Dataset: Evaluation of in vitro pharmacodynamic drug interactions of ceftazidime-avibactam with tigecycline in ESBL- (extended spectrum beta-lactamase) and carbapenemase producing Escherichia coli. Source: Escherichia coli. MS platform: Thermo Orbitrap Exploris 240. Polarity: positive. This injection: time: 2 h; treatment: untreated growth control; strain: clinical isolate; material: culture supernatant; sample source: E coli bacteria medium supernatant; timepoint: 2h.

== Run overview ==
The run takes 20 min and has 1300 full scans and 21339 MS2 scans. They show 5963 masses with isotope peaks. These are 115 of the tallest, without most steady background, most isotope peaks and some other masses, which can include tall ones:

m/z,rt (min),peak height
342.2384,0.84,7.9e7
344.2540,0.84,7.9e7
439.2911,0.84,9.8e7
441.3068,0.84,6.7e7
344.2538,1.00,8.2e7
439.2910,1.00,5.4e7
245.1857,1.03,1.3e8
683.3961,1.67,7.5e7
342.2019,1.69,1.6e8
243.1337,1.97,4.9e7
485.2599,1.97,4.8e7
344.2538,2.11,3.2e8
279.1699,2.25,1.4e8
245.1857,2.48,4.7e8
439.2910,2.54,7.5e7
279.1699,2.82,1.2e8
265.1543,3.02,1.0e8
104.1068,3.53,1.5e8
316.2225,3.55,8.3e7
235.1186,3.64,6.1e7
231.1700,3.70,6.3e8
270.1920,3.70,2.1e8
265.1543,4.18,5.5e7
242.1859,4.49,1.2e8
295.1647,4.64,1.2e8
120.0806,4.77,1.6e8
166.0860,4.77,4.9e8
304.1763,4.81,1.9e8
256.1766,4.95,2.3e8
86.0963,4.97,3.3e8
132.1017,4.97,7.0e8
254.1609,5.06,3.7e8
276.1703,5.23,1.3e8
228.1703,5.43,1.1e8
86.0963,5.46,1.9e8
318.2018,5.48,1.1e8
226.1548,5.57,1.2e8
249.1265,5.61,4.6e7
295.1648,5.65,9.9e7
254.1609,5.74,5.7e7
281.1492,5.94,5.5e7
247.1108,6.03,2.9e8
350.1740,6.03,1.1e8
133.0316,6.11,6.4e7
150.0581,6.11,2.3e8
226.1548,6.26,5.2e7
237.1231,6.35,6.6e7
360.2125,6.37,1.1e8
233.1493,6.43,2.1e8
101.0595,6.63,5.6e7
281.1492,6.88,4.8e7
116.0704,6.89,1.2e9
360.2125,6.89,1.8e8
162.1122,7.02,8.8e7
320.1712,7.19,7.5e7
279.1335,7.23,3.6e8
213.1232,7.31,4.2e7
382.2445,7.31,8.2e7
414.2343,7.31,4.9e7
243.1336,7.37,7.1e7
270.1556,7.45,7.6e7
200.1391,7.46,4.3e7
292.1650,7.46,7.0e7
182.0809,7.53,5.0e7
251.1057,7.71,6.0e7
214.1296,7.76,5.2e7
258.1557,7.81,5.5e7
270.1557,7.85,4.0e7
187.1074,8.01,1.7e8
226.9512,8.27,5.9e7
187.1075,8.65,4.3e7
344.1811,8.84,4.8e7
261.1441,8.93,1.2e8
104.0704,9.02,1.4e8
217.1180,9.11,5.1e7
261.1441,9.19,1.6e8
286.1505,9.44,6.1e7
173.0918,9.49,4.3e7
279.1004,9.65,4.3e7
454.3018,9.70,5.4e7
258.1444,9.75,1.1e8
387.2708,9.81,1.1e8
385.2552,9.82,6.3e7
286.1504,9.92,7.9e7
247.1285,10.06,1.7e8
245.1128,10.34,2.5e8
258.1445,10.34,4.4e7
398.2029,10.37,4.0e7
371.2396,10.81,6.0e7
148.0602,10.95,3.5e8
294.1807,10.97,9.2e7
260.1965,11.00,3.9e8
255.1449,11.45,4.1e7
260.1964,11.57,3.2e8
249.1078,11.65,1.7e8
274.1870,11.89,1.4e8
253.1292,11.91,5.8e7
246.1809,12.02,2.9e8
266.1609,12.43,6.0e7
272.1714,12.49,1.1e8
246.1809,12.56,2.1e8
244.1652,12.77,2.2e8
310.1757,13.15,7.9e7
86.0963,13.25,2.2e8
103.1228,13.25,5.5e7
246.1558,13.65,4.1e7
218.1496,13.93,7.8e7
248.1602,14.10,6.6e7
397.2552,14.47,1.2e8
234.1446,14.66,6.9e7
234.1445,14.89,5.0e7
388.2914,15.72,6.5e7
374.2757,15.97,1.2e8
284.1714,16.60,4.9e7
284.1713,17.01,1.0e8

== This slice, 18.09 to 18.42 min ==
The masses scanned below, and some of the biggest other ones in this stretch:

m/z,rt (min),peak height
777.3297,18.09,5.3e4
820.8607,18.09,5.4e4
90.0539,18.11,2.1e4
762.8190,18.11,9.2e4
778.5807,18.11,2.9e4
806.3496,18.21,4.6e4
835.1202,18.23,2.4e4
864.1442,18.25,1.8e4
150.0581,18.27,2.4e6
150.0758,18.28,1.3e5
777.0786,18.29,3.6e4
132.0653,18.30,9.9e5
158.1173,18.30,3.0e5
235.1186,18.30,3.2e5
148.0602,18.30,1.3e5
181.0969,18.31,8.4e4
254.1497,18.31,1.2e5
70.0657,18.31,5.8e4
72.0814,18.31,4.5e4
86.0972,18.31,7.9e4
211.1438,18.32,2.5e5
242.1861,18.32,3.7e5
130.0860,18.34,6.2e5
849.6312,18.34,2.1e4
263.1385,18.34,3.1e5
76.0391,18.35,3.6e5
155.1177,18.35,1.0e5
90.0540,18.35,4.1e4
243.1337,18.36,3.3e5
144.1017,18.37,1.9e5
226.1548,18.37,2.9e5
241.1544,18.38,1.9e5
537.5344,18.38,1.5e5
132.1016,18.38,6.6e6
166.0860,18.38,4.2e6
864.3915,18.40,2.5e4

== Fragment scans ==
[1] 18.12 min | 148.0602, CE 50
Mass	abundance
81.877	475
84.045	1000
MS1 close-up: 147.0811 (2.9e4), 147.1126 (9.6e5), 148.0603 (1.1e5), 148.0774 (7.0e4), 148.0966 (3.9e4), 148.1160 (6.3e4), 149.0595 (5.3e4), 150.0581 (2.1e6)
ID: Ion C5H10NO4+, likely [M+H]+ of C5H9NO4; structure open. A better scan would help confirm this. Estimated probability 0.78. The spectrum may be mixed.
Candidates for C5H9NO4 [M+H]+, with the chance of each:
- glutamic acid, NC(CCC(=O)O)C(=O)O, p=36%
- 4-Hydroxyglutamate semialdehyde, NC(CC(O)C=O)C(=O)O, p=6%
- 2-amino-3-(3-hydroxyoxiran-2-yl)propanoic acid, NC(CC1OC1O)C(=O)O, p=3%
- not listed, p=55%
Peaks:
- 84.045 C4H6NO+

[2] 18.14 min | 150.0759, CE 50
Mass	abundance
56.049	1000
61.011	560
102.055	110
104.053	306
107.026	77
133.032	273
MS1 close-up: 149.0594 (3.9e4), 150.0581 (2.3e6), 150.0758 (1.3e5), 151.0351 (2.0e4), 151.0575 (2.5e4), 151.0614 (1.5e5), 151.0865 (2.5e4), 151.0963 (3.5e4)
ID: Ion C5H12NO4+, likely [M+H]+ of C5H11NO4; structure open. Some main peaks are unassigned, so the spectrum may be mixed. The spectrum may be mixed.

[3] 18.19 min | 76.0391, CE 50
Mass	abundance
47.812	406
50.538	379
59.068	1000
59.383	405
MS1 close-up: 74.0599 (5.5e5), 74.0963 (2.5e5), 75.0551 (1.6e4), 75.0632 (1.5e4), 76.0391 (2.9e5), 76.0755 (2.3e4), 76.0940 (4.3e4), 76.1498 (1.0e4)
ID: Ion formula probably C2H6NO2+. A better scan would help confirm this. Some main peaks are unassigned, so the spectrum may be mixed.

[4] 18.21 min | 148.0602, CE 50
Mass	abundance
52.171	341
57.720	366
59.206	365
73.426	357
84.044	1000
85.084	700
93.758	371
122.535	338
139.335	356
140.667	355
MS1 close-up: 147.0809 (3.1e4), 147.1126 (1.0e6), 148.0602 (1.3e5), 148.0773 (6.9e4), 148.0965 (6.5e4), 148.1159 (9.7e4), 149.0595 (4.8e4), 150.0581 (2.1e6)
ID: The ion is C5H10NO4+. A better scan would help confirm this. Some main peaks are unassigned, so the spectrum may be mixed. The spectrum may be mixed.

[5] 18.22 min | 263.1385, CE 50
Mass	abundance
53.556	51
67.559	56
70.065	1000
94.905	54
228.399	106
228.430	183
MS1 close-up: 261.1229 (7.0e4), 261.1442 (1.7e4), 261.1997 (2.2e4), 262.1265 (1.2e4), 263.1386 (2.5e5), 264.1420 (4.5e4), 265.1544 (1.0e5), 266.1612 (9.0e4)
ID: Ion C14H19N2O3+, likely [M+H]+ of C14H18N2O3; structure open. A better scan would help confirm this. Estimated probability 0.91.
Candidates for C14H18N2O3 [M+H]+, with the chance of each:
- Prolylyphenylalanine, O=C(O)C(Cc1ccccc1)NC(=O)C1CCCN1, p=29%
- not listed, p=71%
Peaks:
- 70.065 C4H8N+

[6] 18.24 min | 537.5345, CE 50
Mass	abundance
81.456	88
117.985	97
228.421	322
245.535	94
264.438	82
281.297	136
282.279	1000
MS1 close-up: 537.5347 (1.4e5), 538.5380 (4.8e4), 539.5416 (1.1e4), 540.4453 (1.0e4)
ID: Tentatively N-[2-(hexadecanoylamino)ethyl]hexadecanamide, CCCCCCCCCCCCCCCC(=O)NCCNC(=O)CCCCCCCCCCCCCCC or a related isomer (C34H68N2O2, [M+H]+). Estimated probability 0.56.
Peaks:
- 282.279 C18H36NO+

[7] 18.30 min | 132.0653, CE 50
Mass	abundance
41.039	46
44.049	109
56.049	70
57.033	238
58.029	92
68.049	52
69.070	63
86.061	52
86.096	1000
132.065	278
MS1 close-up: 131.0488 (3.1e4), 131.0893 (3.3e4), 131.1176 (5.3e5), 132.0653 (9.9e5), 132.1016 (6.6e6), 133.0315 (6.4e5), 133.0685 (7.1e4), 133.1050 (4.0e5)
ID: The ion is C5H10NO3+. Some main peaks are unassigned, so the spectrum may be mixed. The spectrum may be mixed.

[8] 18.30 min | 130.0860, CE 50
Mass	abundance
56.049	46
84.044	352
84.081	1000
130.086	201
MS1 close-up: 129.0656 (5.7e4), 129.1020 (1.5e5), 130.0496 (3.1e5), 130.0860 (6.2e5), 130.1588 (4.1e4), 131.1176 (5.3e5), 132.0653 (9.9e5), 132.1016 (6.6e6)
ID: Tentatively Pipecolic acid, O=C(O)C1CCCCN1 (C6H11NO2, [M+H]+). Estimated probability 0.70. Likely class: Carboxylic acids and derivatives.
Candidates for C6H11NO2 [M+H]+, with the chance of each:
- Pipecolic acid, O=C(O)C1CCCCN1, p=70%
- not listed, p=30%
Peaks:
- 56.049 C3H6N+
- 84.044 C4H6NO+
- 84.081 C5H10N+
- 130.086 precursor

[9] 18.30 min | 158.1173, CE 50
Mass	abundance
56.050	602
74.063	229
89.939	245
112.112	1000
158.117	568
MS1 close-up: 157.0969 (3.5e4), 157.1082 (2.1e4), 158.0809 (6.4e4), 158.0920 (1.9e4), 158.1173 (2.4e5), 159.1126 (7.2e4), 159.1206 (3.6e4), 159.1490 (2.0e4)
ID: Ion C8H16NO2+, likely [M+H]+ of C8H15NO2; structure open. Estimated probability 0.82. Likely class: Carboxylic acids and derivatives.
Peaks:
- 56.050 C3H6N+
- 112.112 C7H14N+
- 158.117 precursor

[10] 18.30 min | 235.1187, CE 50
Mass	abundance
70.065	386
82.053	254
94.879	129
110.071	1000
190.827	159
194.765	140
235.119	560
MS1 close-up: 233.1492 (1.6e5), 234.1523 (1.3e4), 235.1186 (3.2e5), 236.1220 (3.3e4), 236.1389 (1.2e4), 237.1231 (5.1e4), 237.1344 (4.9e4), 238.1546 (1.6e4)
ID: Likely Cyclo(his-pro), O=C1C(Cc2cnc[nH]2)N=C(O)C2CCCN12 (C11H14N4O2, [M+H]+). Estimated probability 0.82.
Candidates for C11H14N4O2 [M+H]+, with the chance of each:
- Cyclo(his-pro), O=C1C(Cc2cnc[nH]2)N=C(O)C2CCCN12, p=82%
- not listed, p=18%
Peaks:
- 70.065 C4H8N+ pyrrolinium (proline/pyrrolidine immonium)
- 110.071 C5H8N3+ histidine immonium
- 235.119 precursor

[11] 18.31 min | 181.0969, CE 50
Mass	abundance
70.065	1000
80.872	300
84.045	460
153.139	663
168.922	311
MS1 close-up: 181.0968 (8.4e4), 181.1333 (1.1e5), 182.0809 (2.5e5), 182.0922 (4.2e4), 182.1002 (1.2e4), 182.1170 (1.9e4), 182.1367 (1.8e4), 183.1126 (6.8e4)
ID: The ion is C9H13N2O2+. Estimated probability 0.97.
Peaks:
- 70.065 C4H8N+
- 84.045 C4H6NO+

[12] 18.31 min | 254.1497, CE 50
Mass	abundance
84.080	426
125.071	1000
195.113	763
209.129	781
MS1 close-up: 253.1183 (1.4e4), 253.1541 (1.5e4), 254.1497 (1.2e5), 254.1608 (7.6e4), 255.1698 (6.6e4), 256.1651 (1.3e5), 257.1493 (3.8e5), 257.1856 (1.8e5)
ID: Ion formula probably C12H20N3O3+. A better scan would help confirm this. Estimated probability 0.76.
Peaks:
- 84.080 C5H10N+
- 125.071 C6H9N2O+
- 195.113 C10H15N2O2+
- 209.129 C11H17N2O2+

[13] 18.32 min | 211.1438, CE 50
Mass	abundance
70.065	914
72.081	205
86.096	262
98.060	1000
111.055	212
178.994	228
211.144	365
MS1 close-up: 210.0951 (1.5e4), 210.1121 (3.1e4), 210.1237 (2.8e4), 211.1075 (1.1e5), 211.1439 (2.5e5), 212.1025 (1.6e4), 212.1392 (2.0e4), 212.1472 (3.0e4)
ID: The ion is C11H19N2O2+. Estimated probability 1.00.
Peaks:
- 70.065 C4H8N+
- 72.081 C4H10N+
- 86.096 C5H12N+
- 98.060 C5H8NO+
- 111.055 C5H7N2O+
- 211.144 precursor

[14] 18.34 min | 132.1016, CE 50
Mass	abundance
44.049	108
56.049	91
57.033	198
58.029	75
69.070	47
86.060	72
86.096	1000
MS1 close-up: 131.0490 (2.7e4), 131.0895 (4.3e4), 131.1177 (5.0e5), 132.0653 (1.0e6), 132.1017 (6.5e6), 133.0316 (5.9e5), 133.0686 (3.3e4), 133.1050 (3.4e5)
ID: C6H13NO2, [M+H]+: Leucine or an isomer (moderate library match). C(=O)(O)C(N)CC(C)C.
Peaks:
- 44.049 C2H6N+
- 69.070 C5H9+
- 86.096 C5H12N+

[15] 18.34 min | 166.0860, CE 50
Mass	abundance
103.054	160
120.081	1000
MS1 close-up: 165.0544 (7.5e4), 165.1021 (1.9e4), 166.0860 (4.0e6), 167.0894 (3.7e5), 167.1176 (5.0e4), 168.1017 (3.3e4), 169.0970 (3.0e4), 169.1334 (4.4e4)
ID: Putatively Phenylalanine (C9H11NO2, [M+H]+): NC(Cc1ccccc1)C(=O)O.
Peaks:
- 103.054 C8H7+
- 120.081 C8H10N+

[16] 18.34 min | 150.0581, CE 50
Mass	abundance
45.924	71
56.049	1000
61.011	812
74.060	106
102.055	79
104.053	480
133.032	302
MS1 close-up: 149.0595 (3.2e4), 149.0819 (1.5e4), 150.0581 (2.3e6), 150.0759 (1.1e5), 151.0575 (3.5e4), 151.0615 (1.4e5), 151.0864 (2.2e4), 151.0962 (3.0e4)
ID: Neutral formula C5H11NO2S ([M+H]+); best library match Methionine, SMILES CSCCC(N)C(=O)O. No standard was run, so an isomer is possible.
Peaks:
- 56.049 C3H6N+
- 61.011 C2H5S+
- 102.055 C4H8NO2+
- 104.053 C4H10NS+
- 133.032 C5H9O2S+

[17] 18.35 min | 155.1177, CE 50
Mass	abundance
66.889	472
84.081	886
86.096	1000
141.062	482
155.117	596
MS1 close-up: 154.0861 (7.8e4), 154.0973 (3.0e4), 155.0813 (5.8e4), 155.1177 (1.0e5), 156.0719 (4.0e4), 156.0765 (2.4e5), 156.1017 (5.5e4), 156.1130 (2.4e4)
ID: The ion is C8H15N2O+. Estimated probability 0.98.
Peaks:
- 84.081 C5H10N+
- 86.096 C5H12N+
- 155.117 precursor

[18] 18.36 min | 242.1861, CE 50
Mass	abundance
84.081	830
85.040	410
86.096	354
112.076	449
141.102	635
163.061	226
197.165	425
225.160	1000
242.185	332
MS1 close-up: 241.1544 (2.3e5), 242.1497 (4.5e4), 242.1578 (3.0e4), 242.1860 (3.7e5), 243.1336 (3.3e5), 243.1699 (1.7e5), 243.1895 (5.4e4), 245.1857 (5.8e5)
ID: The ion is C12H24N3O2+. Estimated probability 0.98.
Peaks:
- 84.081 C5H10N+
- 85.040 C3H5N2O+
- 86.096 C5H12N+
- 112.076 C6H10NO+
- 141.102 C7H13N2O+
- 197.165 C11H21N2O+
- 225.160 C12H21N2O2+
- 242.185 precursor

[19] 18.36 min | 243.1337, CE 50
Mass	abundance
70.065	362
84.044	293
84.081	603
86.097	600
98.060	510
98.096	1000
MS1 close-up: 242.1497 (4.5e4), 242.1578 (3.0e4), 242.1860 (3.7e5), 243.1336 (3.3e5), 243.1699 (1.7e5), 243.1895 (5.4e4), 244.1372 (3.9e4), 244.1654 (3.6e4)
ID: The ion is C11H19N2O4+. Estimated probability 0.99.
Peaks:
- 70.065 C4H8N+
- 84.044 C4H6NO+
- 84.081 C5H10N+
- 86.097 C5H12N+
- 98.060 C5H8NO+
- 98.096 C6H12N+

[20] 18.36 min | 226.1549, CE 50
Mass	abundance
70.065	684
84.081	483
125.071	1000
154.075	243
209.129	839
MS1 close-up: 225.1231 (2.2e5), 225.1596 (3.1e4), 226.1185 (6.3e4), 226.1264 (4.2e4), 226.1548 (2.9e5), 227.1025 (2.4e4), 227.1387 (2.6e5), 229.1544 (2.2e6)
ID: Ion C11H20N3O2+, likely [M+H]+ of C11H19N3O2; structure open. Estimated probability 0.82. Likely class: Carboxylic acids and derivatives.
Peaks:
- 70.065 C4H8N+
- 84.081 C5H10N+
- 125.071 C6H9N2O+
- 209.129 C11H17N2O2+

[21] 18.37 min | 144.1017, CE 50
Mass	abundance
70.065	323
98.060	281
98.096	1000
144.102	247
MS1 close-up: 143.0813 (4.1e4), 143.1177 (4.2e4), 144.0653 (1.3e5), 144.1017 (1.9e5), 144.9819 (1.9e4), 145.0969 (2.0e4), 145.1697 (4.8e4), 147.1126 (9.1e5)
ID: The ion is C7H14NO2+. Estimated probability 1.00.
Peaks:
- 70.065 C4H8N+
- 98.060 C5H8NO+
- 98.096 C6H12N+
- 144.102 precursor

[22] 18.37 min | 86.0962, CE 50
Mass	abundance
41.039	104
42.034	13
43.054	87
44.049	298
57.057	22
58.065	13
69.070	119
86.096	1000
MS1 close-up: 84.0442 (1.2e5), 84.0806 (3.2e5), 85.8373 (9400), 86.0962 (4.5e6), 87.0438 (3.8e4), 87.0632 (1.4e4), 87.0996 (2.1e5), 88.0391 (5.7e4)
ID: The ion is C5H12N+. Estimated probability 1.00.
Peaks:
- 41.039 C3H5+
- 42.034 C2H4N+
- 43.054 C3H7+
- 44.049 C2H6N+
- 58.065 C3H8N+
- 69.070 C5H9+
- 86.096 precursor

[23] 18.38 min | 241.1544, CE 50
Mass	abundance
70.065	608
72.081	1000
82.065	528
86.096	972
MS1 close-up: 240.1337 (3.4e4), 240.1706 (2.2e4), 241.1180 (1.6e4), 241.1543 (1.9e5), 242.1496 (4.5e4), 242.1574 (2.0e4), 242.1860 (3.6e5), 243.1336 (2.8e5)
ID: The ion is C12H21N2O3+. Estimated probability 1.00.
Peaks:
- 70.065 C4H8N+
- 72.081 C4H10N+
- 82.065 C5H8N+
- 86.096 C5H12N+

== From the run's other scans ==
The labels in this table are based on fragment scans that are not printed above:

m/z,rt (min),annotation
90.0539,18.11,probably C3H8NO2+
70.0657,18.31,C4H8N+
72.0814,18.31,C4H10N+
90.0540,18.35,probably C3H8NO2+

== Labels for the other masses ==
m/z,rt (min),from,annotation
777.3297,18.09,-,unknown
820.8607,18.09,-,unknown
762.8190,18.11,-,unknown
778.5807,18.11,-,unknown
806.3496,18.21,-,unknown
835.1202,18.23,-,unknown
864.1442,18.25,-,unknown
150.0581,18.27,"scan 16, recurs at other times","putatively Methionine, C5H11NO2S [M+H]+ (perhaps background, or a peak's tail)"
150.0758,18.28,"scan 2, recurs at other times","probably C5H11NO4 [M+H]+ (the spectrum may be mixed) (perhaps background, or a peak's tail)"
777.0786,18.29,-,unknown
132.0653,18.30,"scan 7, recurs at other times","probably C5H10NO3+ (the spectrum may be mixed) (perhaps background, or a peak's tail)"
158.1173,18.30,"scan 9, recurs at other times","probably C8H15NO2 [M+H]+ (perhaps background, or a peak's tail)"
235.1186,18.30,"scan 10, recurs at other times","likely Cyclo(his-pro), C11H14N4O2 [M+H]+ (perhaps background, or a peak's tail)"
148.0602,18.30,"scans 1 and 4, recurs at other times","probably C5H9NO4 [M+H]+ (the spectrum may be mixed) (perhaps background, or a peak's tail)"
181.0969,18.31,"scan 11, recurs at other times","C9H13N2O2+ (perhaps background, or a peak's tail)"
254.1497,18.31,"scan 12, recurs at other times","tentatively C12H20N3O3+ (perhaps background, or a peak's tail)"
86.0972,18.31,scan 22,C5H12N+
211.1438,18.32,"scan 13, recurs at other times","C11H19N2O2+ (perhaps background, or a peak's tail)"
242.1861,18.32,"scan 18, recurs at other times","C12H24N3O2+ (perhaps background, or a peak's tail)"
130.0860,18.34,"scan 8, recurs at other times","tentatively Pipecolic acid, C6H11NO2 [M+H]+ (perhaps background, or a peak's tail)"
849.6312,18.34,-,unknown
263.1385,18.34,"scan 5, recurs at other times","probably C14H18N2O3 [M+H]+ (perhaps background, or a peak's tail)"
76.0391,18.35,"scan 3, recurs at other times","tentatively C2H6NO2+ (the spectrum may be mixed) (perhaps background, or a peak's tail)"
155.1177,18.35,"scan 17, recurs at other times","C8H15N2O+ (perhaps background, or a peak's tail)"
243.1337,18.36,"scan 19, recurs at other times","C11H19N2O4+ (perhaps background, or a peak's tail)"
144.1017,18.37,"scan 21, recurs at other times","C7H14NO2+ (perhaps background, or a peak's tail)"
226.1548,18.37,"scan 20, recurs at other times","probably C11H19N3O2 [M+H]+ (perhaps background, or a peak's tail)"
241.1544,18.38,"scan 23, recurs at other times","C12H21N2O3+ (perhaps background, or a peak's tail)"
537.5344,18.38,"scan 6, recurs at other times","tentatively N-[2-(hexadecanoylamino)ethyl]hexadecanamide or an isomer, C34H68N2O2 [M+H]+, usually a lab contaminant (perhaps background, or a peak's tail)"
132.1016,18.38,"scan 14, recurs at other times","tentatively Leucine or an isomer, C6H13NO2 [M+H]+ (perhaps background, or a peak's tail)"
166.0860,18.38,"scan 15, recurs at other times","putatively Phenylalanine, C9H11NO2 [M+H]+ (perhaps background, or a peak's tail)"
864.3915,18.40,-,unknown